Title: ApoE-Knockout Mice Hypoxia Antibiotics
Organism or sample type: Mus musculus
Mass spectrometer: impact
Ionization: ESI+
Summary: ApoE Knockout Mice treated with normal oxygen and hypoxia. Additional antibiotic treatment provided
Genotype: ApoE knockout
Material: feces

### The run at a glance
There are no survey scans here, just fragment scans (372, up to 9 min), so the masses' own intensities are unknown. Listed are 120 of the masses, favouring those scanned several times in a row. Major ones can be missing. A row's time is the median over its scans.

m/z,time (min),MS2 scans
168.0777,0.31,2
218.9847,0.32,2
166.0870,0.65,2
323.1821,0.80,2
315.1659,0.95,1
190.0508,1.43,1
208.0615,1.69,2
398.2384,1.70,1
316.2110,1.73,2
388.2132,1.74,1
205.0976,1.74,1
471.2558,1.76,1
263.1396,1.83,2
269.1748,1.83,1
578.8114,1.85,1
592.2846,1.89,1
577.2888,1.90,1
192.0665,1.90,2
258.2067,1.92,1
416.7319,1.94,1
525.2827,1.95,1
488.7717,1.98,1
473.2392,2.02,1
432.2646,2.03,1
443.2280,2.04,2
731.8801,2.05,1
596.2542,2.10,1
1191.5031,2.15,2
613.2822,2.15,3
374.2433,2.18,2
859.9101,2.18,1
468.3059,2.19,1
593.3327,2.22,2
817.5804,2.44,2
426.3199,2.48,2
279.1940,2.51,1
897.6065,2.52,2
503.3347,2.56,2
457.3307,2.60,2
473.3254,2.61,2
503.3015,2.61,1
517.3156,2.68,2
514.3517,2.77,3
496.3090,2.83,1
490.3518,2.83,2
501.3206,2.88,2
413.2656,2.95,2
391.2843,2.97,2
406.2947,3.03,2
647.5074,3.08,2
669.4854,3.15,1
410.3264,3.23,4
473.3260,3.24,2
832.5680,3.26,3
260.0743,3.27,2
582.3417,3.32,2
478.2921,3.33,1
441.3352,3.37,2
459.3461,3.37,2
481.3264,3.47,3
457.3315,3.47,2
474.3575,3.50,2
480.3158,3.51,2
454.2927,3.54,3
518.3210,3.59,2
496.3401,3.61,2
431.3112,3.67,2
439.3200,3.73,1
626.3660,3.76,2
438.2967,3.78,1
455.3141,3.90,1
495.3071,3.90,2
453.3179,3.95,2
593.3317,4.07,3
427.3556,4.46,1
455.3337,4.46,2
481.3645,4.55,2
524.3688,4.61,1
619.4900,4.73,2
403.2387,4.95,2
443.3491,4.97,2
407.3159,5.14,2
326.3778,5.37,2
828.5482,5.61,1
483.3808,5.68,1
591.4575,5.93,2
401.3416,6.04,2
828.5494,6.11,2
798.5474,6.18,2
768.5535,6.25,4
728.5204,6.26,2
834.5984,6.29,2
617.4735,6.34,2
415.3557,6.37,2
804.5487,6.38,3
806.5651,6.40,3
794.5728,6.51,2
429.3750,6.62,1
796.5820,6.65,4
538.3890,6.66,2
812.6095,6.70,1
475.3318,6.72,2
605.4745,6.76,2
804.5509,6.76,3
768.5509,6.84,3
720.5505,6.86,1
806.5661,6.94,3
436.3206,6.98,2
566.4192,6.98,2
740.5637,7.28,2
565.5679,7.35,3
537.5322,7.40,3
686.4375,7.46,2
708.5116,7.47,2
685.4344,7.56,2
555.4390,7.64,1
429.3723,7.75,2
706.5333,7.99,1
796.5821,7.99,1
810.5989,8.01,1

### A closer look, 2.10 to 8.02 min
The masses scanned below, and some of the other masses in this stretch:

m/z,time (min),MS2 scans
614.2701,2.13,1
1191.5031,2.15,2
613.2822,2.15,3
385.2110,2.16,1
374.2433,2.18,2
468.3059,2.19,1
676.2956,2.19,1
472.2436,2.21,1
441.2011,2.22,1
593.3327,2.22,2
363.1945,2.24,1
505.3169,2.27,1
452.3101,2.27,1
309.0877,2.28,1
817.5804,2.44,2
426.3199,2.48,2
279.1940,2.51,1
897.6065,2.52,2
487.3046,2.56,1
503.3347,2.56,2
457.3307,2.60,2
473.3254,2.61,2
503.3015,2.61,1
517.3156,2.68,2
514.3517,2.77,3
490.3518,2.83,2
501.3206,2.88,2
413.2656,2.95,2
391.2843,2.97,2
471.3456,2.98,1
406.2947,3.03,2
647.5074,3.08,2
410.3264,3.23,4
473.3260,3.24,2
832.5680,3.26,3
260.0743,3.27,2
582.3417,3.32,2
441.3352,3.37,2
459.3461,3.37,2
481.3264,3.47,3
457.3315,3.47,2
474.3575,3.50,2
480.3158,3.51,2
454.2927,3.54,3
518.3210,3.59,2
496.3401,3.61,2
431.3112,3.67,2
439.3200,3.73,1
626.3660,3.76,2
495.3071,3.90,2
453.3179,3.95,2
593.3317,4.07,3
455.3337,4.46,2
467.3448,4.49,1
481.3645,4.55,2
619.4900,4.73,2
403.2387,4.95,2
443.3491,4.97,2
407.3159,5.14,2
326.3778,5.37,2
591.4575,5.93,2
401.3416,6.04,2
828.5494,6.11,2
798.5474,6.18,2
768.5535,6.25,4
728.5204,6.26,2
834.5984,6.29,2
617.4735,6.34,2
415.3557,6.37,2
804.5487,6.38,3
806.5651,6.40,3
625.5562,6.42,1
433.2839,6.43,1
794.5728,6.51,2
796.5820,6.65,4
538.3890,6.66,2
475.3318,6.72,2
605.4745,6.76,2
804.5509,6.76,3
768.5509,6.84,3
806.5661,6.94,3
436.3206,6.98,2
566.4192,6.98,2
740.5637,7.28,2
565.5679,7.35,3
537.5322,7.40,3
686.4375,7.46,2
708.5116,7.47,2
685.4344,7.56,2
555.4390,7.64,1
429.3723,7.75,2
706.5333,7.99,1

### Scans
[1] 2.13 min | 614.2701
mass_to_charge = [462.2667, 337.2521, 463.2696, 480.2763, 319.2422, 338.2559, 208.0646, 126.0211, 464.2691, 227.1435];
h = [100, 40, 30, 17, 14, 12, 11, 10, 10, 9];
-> Tentative composition C26H48NO11S2+. Another ion of the same compound would help confirm this. Confidence 0.69.
Assigned peaks:
  126.0211: C2H8NO3S+
  208.0646: C7H14NO4S+
  227.1435: C16H19O+
  319.2422: C24H31+
  337.2521: C24H33O+

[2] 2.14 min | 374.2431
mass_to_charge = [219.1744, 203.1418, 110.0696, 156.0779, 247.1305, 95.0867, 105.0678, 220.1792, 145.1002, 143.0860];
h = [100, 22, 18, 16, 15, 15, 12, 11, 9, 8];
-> C21H32N3O3+; most likely C21H31N3O3 as [M+H]+. No structure assigned. Confidence 0.91. Likely class: Carboxylic acids and derivatives. A better scan would help confirm this.
Possible structures for C21H31N3O3 [M+H]+ (probability):
  CC(C)(C)c1cc(CNC(Cc2cnc[nH]2)C(=O)O)cc(C(C)(C)C)c1O (in silico) 0.18
  other 0.82
Assigned peaks:
  95.0867: C7H11+
  143.0860: C11H11+
  145.1002: C11H13+
  156.0779: C6H10N3O2+
  219.1744: C15H23O+

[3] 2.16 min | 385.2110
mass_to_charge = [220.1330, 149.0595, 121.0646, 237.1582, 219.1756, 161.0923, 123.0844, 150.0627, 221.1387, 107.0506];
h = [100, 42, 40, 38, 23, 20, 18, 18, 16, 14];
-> Tentative composition C22H29N2O4+. A better scan would help confirm this. Confidence 0.85.
Assigned peaks:
  107.0506: C7H7O+
  121.0646: C8H9O+
  149.0595: C9H9O2+
  161.0923: C6H13N2O3+
  219.1756: C15H23O+
  220.1330: C13H18NO2+
  237.1582: C13H21N2O2+

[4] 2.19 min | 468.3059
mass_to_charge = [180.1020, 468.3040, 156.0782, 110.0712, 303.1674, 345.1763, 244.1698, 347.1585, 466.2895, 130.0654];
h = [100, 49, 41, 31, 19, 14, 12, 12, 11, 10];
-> Tentative composition C24H42N3O6+. A better scan would help confirm this. Confidence 0.78.
Possible structures for C24H41N3O6 [M+H]+ (probability):
  CCCCCCCCC1OOC(CCCCCCCC(=O)NC(Cc2cnc[nH]2)C(=O)O)O1 (in silico) 0.14
  other 0.86
Assigned peaks:
  110.0712: C5H8N3+
  130.0654: C9H8N+
  180.1020: C10H14NO2+
  244.1698: C16H22NO+
  468.3040: C24H42N3O6+ precursor

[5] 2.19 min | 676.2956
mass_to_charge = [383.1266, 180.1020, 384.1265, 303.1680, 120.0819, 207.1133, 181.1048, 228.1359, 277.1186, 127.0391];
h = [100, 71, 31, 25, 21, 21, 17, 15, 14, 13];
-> Tentative composition C35H42N5O9+. A better scan would help confirm this. Confidence 0.80.
Assigned peaks:
  120.0819: C8H10N+
  127.0391: C6H7O3+
  180.1020: C10H14NO2+
  207.1133: C11H15N2O2+
  277.1186: C14H17N2O4+
  303.1680: C12H23N4O5+

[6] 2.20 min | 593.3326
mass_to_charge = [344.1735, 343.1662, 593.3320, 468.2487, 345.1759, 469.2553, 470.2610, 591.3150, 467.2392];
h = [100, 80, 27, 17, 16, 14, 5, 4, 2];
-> C33H45N4O6+; most likely C33H44N4O6 as [M+H]+. No structure assigned. Confidence 0.73. Likely class: Tetrapyrroles and derivatives.
Possible structures for C33H44N4O6 [M+H]+ (probability):
  CCC1=C(C)C(Cc2[nH]c(C=C3N=C(CC4NC(=O)C(C)C4CC)C(C)=C3CCC(=O)O)c(CCC(=O)O)c2C)NC1=O (in silico) 0.16
  other 0.84
Assigned peaks:
  343.1662: C19H23N2O4+
  468.2487: C26H34N3O5+
  469.2553: C28H37O6+
  593.3320: C33H45N4O6+ precursor

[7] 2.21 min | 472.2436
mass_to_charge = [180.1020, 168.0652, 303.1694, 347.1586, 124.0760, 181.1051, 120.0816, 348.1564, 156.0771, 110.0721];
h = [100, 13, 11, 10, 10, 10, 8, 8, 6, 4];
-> Tentative composition C25H34N3O6+. Confidence 0.55.
Assigned peaks:
  110.0721: C5H8N3+
  120.0816: C8H10N+
  124.0760: C7H10NO+
  156.0771: C6H10N3O2+
  168.0652: C8H10NO3+
  180.1020: C10H14NO2+
  303.1694: C17H23N2O3+
  347.1586: C18H23N2O5+
  348.1564: C17H22N3O5+

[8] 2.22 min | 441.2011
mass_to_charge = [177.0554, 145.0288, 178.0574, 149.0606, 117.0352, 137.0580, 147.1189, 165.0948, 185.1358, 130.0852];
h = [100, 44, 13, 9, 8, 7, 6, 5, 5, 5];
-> Likely Diferuloyl putrescine, COc1cc(C=CC(=O)NCCCCNC(=O)C=Cc2ccc(O)c(OC)c2)ccc1O (C24H28N2O6, [M+H]+). Confidence 0.78. Likely class: Cinnamic acids and derivatives.
Possible structures for C24H28N2O6 [M+H]+ (probability):
  Diferuloyl putrescine, COc1cc(C=CC(=O)NCCCCNC(=O)C=Cc2ccc(O)c(OC)c2)ccc1O 0.78
  other 0.22
Assigned peaks:
  130.0852: C6H12NO2+
  145.0288: C9H5O2+
  149.0606: C9H9O2+
  177.0554: C10H9O3+ feruloyl acylium

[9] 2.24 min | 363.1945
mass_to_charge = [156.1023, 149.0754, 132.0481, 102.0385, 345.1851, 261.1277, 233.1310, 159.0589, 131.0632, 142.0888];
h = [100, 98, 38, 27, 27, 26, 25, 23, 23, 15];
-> Tentative composition C16H31N2O5S+. Confidence 0.58.
Possible structures for C16H30N2O5S [M+H]+ (probability):
  CC(C)(C)C(=O)OCC(C)(C)C(O)C(=O)NCCC(=O)NCCS 0.22
  CCC(C)C(=O)N(CCC(=O)NCCS)C(=O)C(O)C(C)(C)CO 0.08
  CC(C)CC(=O)N(CCC(=O)NCCS)C(=O)C(O)C(C)(C)CO 0.07
  CCC(C)C(=O)OCC(C)(C)C(O)C(=O)NCCC(=O)NCCS 0.05
  other 0.58
Assigned peaks:
  102.0385: C4H8NS+
  131.0632: C5H11N2S+
  132.0481: C5H10NOS+
  149.0754: C5H13N2OS+
  156.1023: C8H14NO2+
  159.0589: C6H11N2OS+
  261.1277: C11H21N2O3S+
  345.1851: C16H29N2O4S+ (loss of H2O)

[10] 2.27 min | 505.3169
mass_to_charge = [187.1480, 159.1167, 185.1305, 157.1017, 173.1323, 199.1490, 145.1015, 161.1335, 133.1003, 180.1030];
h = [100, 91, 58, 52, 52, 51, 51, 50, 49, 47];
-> By mass alone: 161.1335 C12H17+, 157.1017 C12H13+, 145.1015 C11H13+.

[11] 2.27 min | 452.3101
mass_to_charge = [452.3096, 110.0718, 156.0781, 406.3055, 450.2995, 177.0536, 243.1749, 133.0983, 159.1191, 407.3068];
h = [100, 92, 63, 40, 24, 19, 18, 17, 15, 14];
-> C24H42N3O5+; most likely C24H41N3O5 as [M+H]+. No structure assigned. A better scan would help confirm this. Confidence 0.71.
Assigned peaks:
  110.0718: C5H8N3+
  133.0983: C5H13N2O2+
  243.1749: C17H23O+
  406.3055: C23H40N3O3+ (loss of CH2O2)
  452.3096: C24H42N3O5+ precursor

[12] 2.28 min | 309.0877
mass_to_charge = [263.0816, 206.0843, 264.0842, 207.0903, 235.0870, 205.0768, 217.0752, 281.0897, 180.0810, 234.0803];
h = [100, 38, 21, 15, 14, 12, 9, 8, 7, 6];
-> Likely Flazin, O=C(O)c1cc2c([nH]c3ccccc32)c(-c2ccc(CO)o2)n1 (C17H12N2O4, [M+H]+). Confidence 0.80. Likely class: Harmala alkaloids.
Possible structures for C17H12N2O4 [M+H]+ (probability):
  Flazin, O=C(O)c1cc2c([nH]c3ccccc32)c(-c2ccc(CO)o2)n1 0.80
  other 0.20
Assigned peaks:
  180.0810: C13H10N+
  205.0768: C14H9N2+
  217.0752: C15H9N2+ (loss of C2H4O4)
  235.0870: C15H11N2O+ (loss of C2H2O3)
  263.0816: C16H11N2O2+ (loss of CH2O2)

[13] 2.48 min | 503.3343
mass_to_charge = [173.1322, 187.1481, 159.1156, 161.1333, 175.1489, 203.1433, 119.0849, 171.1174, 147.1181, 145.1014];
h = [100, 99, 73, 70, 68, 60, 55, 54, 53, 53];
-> C30H47O6+; most likely C30H46O6 as [M+H]+. No structure assigned. Confidence 0.74.
Assigned peaks:
  119.0849: C9H11+
  145.1014: C11H13+
  147.1181: C11H15+
  161.1333: C12H17+
  171.1174: C13H15+
  173.1322: C13H17+
  175.1489: C13H19+
  187.1481: C14H19+
  203.1433: C14H19O+

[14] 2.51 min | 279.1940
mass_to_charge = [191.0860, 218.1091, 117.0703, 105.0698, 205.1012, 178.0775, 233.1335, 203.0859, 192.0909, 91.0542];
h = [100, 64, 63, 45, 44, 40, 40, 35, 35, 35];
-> By mass alone: 117.0703 C9H9+, 91.0542 C7H7+. Commonly read as 91.0542 (benzyl or tropylium), though other structures fit.

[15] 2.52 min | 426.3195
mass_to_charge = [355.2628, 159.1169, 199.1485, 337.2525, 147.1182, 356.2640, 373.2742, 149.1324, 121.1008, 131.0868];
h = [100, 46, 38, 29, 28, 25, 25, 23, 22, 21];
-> [M+NH4]+ of C24H40O5; best candidate, uncertain: Muricholic acid, CC(CCC(=O)O)C1CCC2C3C(O)C(O)C4CC(O)CCC4(C)C3CCC12C. Confidence 0.70. Likely class: Steroids and steroid derivatives.
Possible structures for C24H40O5 [M+NH4]+ (probability):
  Muricholic acid, CC(CCC(=O)O)C1CCC2C3C(O)C(O)C4CC(O)CCC4(C)C3CCC12C 0.70
  CC(CCC(=O)O)C1CCC2C3C(O)CC4CC(O)CCC4(C)C3C(O)CC12C 0.05
  other 0.25
Assigned peaks:
  121.1008: C9H13+
  131.0868: C10H11+
  147.1182: C11H15+
  149.1324: C11H17+
  159.1169: C12H15+
  199.1485: C15H19+
  337.2525: C24H33O+
  355.2628: C24H35O2+
  373.2742: C24H37O3+ (loss of 2 H2O + NH3)

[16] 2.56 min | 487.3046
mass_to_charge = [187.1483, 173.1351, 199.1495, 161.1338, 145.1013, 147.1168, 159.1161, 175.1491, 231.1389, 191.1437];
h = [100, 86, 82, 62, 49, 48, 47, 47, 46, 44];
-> The ion is C29H43O6+. A better scan would help confirm this. Confidence 0.92.
Assigned peaks:
  145.1013: C11H13+
  147.1168: C11H15+
  159.1161: C12H15+
  161.1338: C12H17+
  175.1491: C13H19+
  187.1483: C14H19+
  191.1437: C13H19O+
  199.1495: C15H19+
  231.1389: C15H19O2+

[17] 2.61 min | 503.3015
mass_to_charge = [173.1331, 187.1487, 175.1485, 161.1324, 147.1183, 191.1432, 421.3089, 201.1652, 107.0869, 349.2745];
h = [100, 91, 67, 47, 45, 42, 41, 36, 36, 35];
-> The ion is C29H43O7+. A better scan would help confirm this. Confidence 0.94.
Assigned peaks:
  107.0869: C8H11+
  147.1183: C11H15+
  161.1324: C12H17+
  173.1331: C13H17+
  175.1485: C13H19+
  187.1487: C14H19+
  191.1432: C13H19O+
  201.1652: C15H21+
  349.2745: C22H37O3+

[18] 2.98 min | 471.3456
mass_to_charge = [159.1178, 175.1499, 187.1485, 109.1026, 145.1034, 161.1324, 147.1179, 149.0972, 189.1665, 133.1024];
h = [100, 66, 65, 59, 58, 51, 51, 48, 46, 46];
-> C30H47O4+; most likely C30H46O4 as [M+H]+. No structure assigned. Confidence 0.88. Likely class: Prenol lipids. A better scan would help confirm this.
Assigned peaks:
  109.1026: C8H13+
  133.1024: C10H13+
  147.1179: C11H15+
  149.0972: C10H13O+
  159.1178: C12H15+
  161.1324: C12H17+
  175.1499: C13H19+
  187.1485: C14H19+

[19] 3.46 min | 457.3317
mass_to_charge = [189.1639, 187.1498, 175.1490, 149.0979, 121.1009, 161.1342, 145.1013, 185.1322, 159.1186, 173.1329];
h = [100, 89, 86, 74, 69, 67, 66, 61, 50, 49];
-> The ion is C29H45O4+. Confidence 1.00.
Assigned peaks:
  121.1009: C9H13+
  145.1013: C11H13+
  161.1342: C12H17+
  173.1329: C13H17+
  175.1490: C13H19+
  185.1322: C14H17+
  187.1498: C14H19+
  189.1639: C14H21+

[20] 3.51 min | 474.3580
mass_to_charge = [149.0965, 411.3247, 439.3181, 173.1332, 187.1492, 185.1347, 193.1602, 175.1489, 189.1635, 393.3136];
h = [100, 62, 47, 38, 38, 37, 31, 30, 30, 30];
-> C29H48NO4+; most likely C29H44O4 as [M+NH4]+. No structure assigned. Confidence 0.99.
Possible structures for C29H44O4 [M+NH4]+ (probability):
  CC(C)=CCCC1=C2C(CC3(C)C2CC(O)C2C4(C)CCC(O)C(C)C4CCC23C)OC1=O 0.06
  30-Norhederagenin, C=C1CCC2(C(=O)O)CCC3(C)C(=CCC4C5(C)CCC(O)C(C)(CO)C5CCC43C)C2C1 0.03
  CC1CCCC2(C(=O)O)CCC3(C)C(=CCC4C5(C)CC(=O)C(O)C(C)(C)C5CCC43C)C12 0.03
  other 0.88
Assigned peaks:
  149.0965: C10H13O+
  173.1332: C13H17+
  175.1489: C13H19+
  187.1492: C14H19+
  189.1635: C14H21+
  193.1602: C13H21O+
  393.3136: C28H41O+
  411.3247: C28H43O2+ (loss of CH5NO2)
  439.3181: C29H43O3+ (loss of H2O + NH3)

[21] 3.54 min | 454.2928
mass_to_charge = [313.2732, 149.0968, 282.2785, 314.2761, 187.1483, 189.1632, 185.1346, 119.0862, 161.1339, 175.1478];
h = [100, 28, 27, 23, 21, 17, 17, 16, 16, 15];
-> [M+H]+ of LPE 16:0, C21H44NO7P (rule-based lipid annotation).
Assigned peaks:
  119.0862: C9H11+
  149.0968: C10H13O+
  161.1339: C12H17+
  175.1478: C13H19+
  187.1483: C14H19+
  189.1632: C14H21+
  282.2785: C18H36NO+
  313.2732: C19H37O3+

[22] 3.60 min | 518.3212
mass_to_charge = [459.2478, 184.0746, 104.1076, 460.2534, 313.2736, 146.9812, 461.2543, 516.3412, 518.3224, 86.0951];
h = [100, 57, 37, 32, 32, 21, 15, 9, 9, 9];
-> Lipid LPC 16:0 (C24H50NO7P, [M+Na]+); chains and positions are not fixed. Confidence 0.91.
Assigned peaks:
  104.1076: C5H14NO+
  146.9812: C2H5NaO4P+
  313.2736: C19H37O3+
  459.2478: C21H41NaO7P+ (loss of C3H9N)
  518.3224: C24H50NNaO7P+ precursor

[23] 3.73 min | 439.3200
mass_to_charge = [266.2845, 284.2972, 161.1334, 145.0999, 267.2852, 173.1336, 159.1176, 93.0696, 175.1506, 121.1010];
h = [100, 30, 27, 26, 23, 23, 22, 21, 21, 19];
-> The ion is C29H43O3+. A better scan would help confirm this.

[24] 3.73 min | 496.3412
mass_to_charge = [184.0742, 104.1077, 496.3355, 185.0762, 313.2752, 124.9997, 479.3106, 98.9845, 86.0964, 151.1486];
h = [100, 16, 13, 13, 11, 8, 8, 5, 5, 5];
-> Appears at about the same time as scan 22, and together they fit one molecule, C24H50NO7P, as [M+Na]+ there and [M+H]+ here. Level 3: LPC 16:0 | C24H50NO7P | [M+H]+. Branching and the place of the chain on the backbone are not determined.
Assigned peaks:
  86.0964: C5H12N+
  98.9845: H4O4P+
  104.1077: C5H14NO+
  124.9997: C2H6O4P+
  151.1486: C11H19+
  184.0742: C5H15NO4P+
  313.2752: C19H37O3+
  479.3106: C24H48O7P+ (loss of NH3)
  496.3355: C24H51NO7P+ precursor

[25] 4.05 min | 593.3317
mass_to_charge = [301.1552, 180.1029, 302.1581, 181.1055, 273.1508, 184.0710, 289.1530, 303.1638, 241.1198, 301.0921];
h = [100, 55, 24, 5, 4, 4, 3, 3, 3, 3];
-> The ion is C33H45N4O6+. Confidence 1.00. Likely class: Tetrapyrroles and derivatives.
Assigned peaks:
  180.1029: C10H14NO2+
  301.1552: C17H21N2O3+

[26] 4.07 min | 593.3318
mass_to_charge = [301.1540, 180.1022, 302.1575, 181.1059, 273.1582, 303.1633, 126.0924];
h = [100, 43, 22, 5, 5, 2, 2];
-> The ion is C33H45N4O6+. Confidence 1.00. Likely class: Tetrapyrroles and derivatives.
Assigned peaks:
  180.1022: C10H14NO2+
  301.1540: C17H21N2O3+

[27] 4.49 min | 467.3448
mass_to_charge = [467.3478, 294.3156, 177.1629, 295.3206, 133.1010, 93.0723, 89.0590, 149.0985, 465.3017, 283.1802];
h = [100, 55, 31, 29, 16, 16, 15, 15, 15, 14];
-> By mass alone: 89.0590 C4H9O2+. Commonly read as 89.0590 (polyethylene glycol unit), though other structures fit.

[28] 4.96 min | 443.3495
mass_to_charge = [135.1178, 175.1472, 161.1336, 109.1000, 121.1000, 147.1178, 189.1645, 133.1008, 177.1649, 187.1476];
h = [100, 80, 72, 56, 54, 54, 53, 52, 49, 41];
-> Tentative composition C29H47O3+. Confidence 0.57.
Assigned peaks:
  109.1000: C8H13+
  121.1000: C9H13+
  133.1008: C10H13+
  135.1178: C10H15+
  147.1178: C11H15+
  161.1336: C12H17+
  175.1472: C13H19+
  177.1649: C13H21+
  187.1476: C14H19+
  189.1645: C14H21+

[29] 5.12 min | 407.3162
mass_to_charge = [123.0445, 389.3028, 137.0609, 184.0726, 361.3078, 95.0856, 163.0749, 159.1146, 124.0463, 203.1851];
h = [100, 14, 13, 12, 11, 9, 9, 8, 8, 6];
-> The ion is C25H43O4+. Confidence 0.97.
Assigned peaks:
  95.0856: C7H11+
  123.0445: C7H7O2+
  137.0609: C8H9O2+
  163.0749: C10H11O2+
  361.3078: C24H41O2+ (loss of CH2O2)
  389.3028: C25H41O3+ (loss of H2O)

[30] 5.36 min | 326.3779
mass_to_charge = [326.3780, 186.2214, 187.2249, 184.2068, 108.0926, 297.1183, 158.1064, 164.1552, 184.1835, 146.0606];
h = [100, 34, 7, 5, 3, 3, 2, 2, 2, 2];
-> [M]+ of C22H48N: Didecyl-dimethylammonium, CCCCCCCCCC[N+](C)(C)CCCCCCCCCC, or an isomer much like it. Confidence 0.94. Likely class: Organonitrogen compounds.
Possible structures for C22H48N [M]+ (probability):
  Didecyl-dimethylammonium, CCCCCCCCCC[N+](C)(C)CCCCCCCCCC 0.33
  other 0.67
Assigned peaks:
  184.2068: C12H26N+
  186.2214: C12H28N+
  326.3780: C22H48N+ precursor

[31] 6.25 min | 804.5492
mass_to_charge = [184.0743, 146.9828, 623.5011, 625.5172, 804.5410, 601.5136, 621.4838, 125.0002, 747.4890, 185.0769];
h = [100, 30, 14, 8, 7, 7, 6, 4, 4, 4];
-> Lipid PC 38:7 (C46H78NO8P, [M+H]+); chains and positions are not fixed. Confidence 0.91.
Assigned peaks:
  125.0002: C2H6O4P+
  184.0743: C5H15NO4P+

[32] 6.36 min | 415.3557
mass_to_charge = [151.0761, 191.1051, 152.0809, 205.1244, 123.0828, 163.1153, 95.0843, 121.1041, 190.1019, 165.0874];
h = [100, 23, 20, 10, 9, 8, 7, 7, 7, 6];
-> Tentative formulas, best first: C28H47O2+ 0.29.

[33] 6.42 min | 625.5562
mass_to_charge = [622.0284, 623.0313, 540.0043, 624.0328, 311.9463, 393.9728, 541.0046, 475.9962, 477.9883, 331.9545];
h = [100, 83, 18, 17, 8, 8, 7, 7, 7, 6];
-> Tentative composition C37H73N2O5+. A better scan would help confirm this. Much of the strong signal is not assigned to this ion.

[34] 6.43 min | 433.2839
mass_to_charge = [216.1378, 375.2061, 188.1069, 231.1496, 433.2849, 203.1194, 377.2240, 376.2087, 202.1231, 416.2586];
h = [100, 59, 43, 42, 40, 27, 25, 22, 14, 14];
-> Likely CCOc1ccc2c(c1)C(C)=CC(C)(C)N2c1cc(OCC)cc2c1NC(C)(C)C=C2C (C28H36N2O2, [M+H]+). Confidence 0.71. Likely class: Quinolines and derivatives.
Possible structures for C28H36N2O2 [M+H]+ (probability):
  CCOc1ccc2c(c1)C(C)=CC(C)(C)N2c1cc(OCC)cc2c1NC(C)(C)C=C2C 0.71
  other 0.29
Assigned peaks:
  188.1069: C12H14NO+
  202.1231: C13H16NO+
  203.1194: C12H15N2O+
  216.1378: C14H18NO+
  231.1496: C14H19N2O+
  375.2061: C24H27N2O2+ (loss of C4H10)
  377.2240: C24H29N2O2+ (loss of C4H8)
  416.2586: C28H34NO2+ (loss of NH3)
  433.2849: C28H37N2O2+ precursor

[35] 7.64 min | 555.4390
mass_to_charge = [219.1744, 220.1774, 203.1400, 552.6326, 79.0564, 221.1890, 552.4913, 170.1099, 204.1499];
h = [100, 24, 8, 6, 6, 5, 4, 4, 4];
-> Tentative composition C36H59O4+. Confidence 0.61.
Assigned peaks:
  219.1744: C15H23O+
  221.1890: C15H25O+

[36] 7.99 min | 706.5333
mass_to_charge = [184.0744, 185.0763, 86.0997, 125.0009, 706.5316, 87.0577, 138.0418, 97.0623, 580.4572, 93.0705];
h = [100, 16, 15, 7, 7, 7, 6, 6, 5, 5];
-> Probably PC 30:0, C38H76NO8P, as [M+H]+. Confidence 0.71.
Assigned peaks:
  93.0705: C7H9+
  125.0009: C2H6O4P+
  706.5316: C38H77NO8P+ precursor

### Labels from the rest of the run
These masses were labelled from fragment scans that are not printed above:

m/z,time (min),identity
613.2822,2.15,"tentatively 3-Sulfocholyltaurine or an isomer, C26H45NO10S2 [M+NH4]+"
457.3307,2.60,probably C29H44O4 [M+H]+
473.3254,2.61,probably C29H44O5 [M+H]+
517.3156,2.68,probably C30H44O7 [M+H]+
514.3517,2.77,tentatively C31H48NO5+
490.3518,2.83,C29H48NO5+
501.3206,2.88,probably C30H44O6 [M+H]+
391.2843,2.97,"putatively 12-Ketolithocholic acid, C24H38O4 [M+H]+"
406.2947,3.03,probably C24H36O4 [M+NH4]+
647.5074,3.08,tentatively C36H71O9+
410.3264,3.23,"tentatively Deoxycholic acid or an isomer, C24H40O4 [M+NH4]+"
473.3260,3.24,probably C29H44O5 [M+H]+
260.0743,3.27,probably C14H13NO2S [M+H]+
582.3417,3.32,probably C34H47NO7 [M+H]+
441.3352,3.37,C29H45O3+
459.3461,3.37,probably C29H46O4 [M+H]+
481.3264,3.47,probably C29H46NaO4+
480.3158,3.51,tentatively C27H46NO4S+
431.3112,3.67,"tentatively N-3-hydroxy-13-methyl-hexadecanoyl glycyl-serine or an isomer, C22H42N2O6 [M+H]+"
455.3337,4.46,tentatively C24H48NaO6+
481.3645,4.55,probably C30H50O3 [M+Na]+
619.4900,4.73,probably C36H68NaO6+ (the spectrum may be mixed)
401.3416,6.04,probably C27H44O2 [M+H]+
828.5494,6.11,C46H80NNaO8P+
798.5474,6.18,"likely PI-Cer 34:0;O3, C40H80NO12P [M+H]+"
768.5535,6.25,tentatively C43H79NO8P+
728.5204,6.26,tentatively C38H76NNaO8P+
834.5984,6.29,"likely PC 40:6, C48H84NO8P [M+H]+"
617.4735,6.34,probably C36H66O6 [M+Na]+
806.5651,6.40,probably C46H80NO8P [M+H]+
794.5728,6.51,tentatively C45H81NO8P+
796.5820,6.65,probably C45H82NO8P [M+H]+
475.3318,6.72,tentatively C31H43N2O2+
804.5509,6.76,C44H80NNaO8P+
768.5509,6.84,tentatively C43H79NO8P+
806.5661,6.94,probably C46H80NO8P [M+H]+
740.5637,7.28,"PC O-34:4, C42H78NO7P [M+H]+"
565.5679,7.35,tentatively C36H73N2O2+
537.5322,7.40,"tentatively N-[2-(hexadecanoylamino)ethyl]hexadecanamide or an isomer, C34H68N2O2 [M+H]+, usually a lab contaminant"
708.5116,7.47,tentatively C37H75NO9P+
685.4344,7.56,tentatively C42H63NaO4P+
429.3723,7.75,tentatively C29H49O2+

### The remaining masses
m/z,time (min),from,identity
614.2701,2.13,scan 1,tentatively C26H48NO11S2+
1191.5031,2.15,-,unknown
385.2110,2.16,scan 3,tentatively C22H29N2O4+
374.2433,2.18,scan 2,probably C21H31N3O3 [M+H]+
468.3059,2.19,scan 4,tentatively C24H42N3O6+
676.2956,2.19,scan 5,tentatively C35H42N5O9+
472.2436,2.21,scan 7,tentatively C25H34N3O6+
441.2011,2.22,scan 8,"likely Diferuloyl putrescine, C24H28N2O6 [M+H]+"
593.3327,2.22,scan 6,probably C33H44N4O6 [M+H]+
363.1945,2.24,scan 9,tentatively C16H31N2O5S+
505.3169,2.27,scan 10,unknown
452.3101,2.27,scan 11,probably C24H41N3O5 [M+H]+
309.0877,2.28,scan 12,"likely Flazin, C17H12N2O4 [M+H]+"
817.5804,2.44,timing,probably [2M+H]+ of the molecule that gives 426.3199 (tentatively Muricholic acid)
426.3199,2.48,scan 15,"tentatively Muricholic acid, C24H40O5 [M+NH4]+"
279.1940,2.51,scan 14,unknown
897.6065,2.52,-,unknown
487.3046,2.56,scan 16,probably C29H43O6+
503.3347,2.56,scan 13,probably C30H46O6 [M+H]+
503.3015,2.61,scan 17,probably C29H43O7+
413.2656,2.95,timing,probably [M+Na]+ of the molecule that gives 391.2843 (putatively 12-Ketolithocholic acid)
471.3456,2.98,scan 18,probably C30H46O4 [M+H]+
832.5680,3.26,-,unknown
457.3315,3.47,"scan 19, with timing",probably [M+H]+ of the molecule that gives 474.3575 (C29H44O4)
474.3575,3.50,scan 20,probably C29H44O4 [M+NH4]+
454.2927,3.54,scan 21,"LPE 16:0, C21H44NO7P [M+H]+"
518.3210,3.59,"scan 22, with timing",probably [M+Na]+ of the molecule that gives 496.3401 (LPC 16:0)
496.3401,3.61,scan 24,"LPC 16:0, C24H50NO7P [M+H]+"
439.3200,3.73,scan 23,probably C29H43O3+
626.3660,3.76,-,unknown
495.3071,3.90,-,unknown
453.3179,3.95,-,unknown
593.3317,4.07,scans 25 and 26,C33H45N4O6+
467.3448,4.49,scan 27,unknown
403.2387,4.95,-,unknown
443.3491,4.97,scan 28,tentatively C29H47O3+
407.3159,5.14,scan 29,C25H43O4+
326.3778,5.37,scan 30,"Didecyl-dimethylammonium or an isomer, C22H48N [M]+, usually a lab contaminant"
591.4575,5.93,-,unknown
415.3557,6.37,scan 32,unknown
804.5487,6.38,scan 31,"PC 38:7, C46H78NO8P [M+H]+"
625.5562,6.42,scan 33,tentatively C37H73N2O5+ (the spectrum may be mixed)
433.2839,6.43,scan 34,"likely CCOc1ccc2c(c1)C(C)=CC(C)(C)N2c1cc(OCC)cc2c1NC(C)(C)C=C2C, C28H36N2O2 [M+H]+, usually a lab contaminant"
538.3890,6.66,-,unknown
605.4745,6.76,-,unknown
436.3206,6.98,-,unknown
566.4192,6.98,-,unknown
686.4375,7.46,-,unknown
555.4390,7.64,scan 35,tentatively C36H59O4+
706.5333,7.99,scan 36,"likely PC 30:0, C38H76NO8P [M+H]+"

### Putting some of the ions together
- At 2.48 min, 2 masses probably come from one molecule, tentatively Muricholic acid (C24H40O5): 426.3199 [M+NH4]+ and 817.5804 [2M+H]+.
- At 2.97 min, 2 masses probably come from one molecule, putatively 12-Ketolithocholic acid (C24H38O4): 391.2843 [M+H]+ and 413.2656 [M+Na]+.
- At 3.50 min, 2 masses probably come from one molecule, C29H44O4: 474.3575 [M+NH4]+ and 457.3315 [M+H]+.
- At 3.61 min, 2 masses probably come from one molecule, LPC 16:0 (C24H50NO7P): 496.3401 [M+H]+ and 518.3210 [M+Na]+.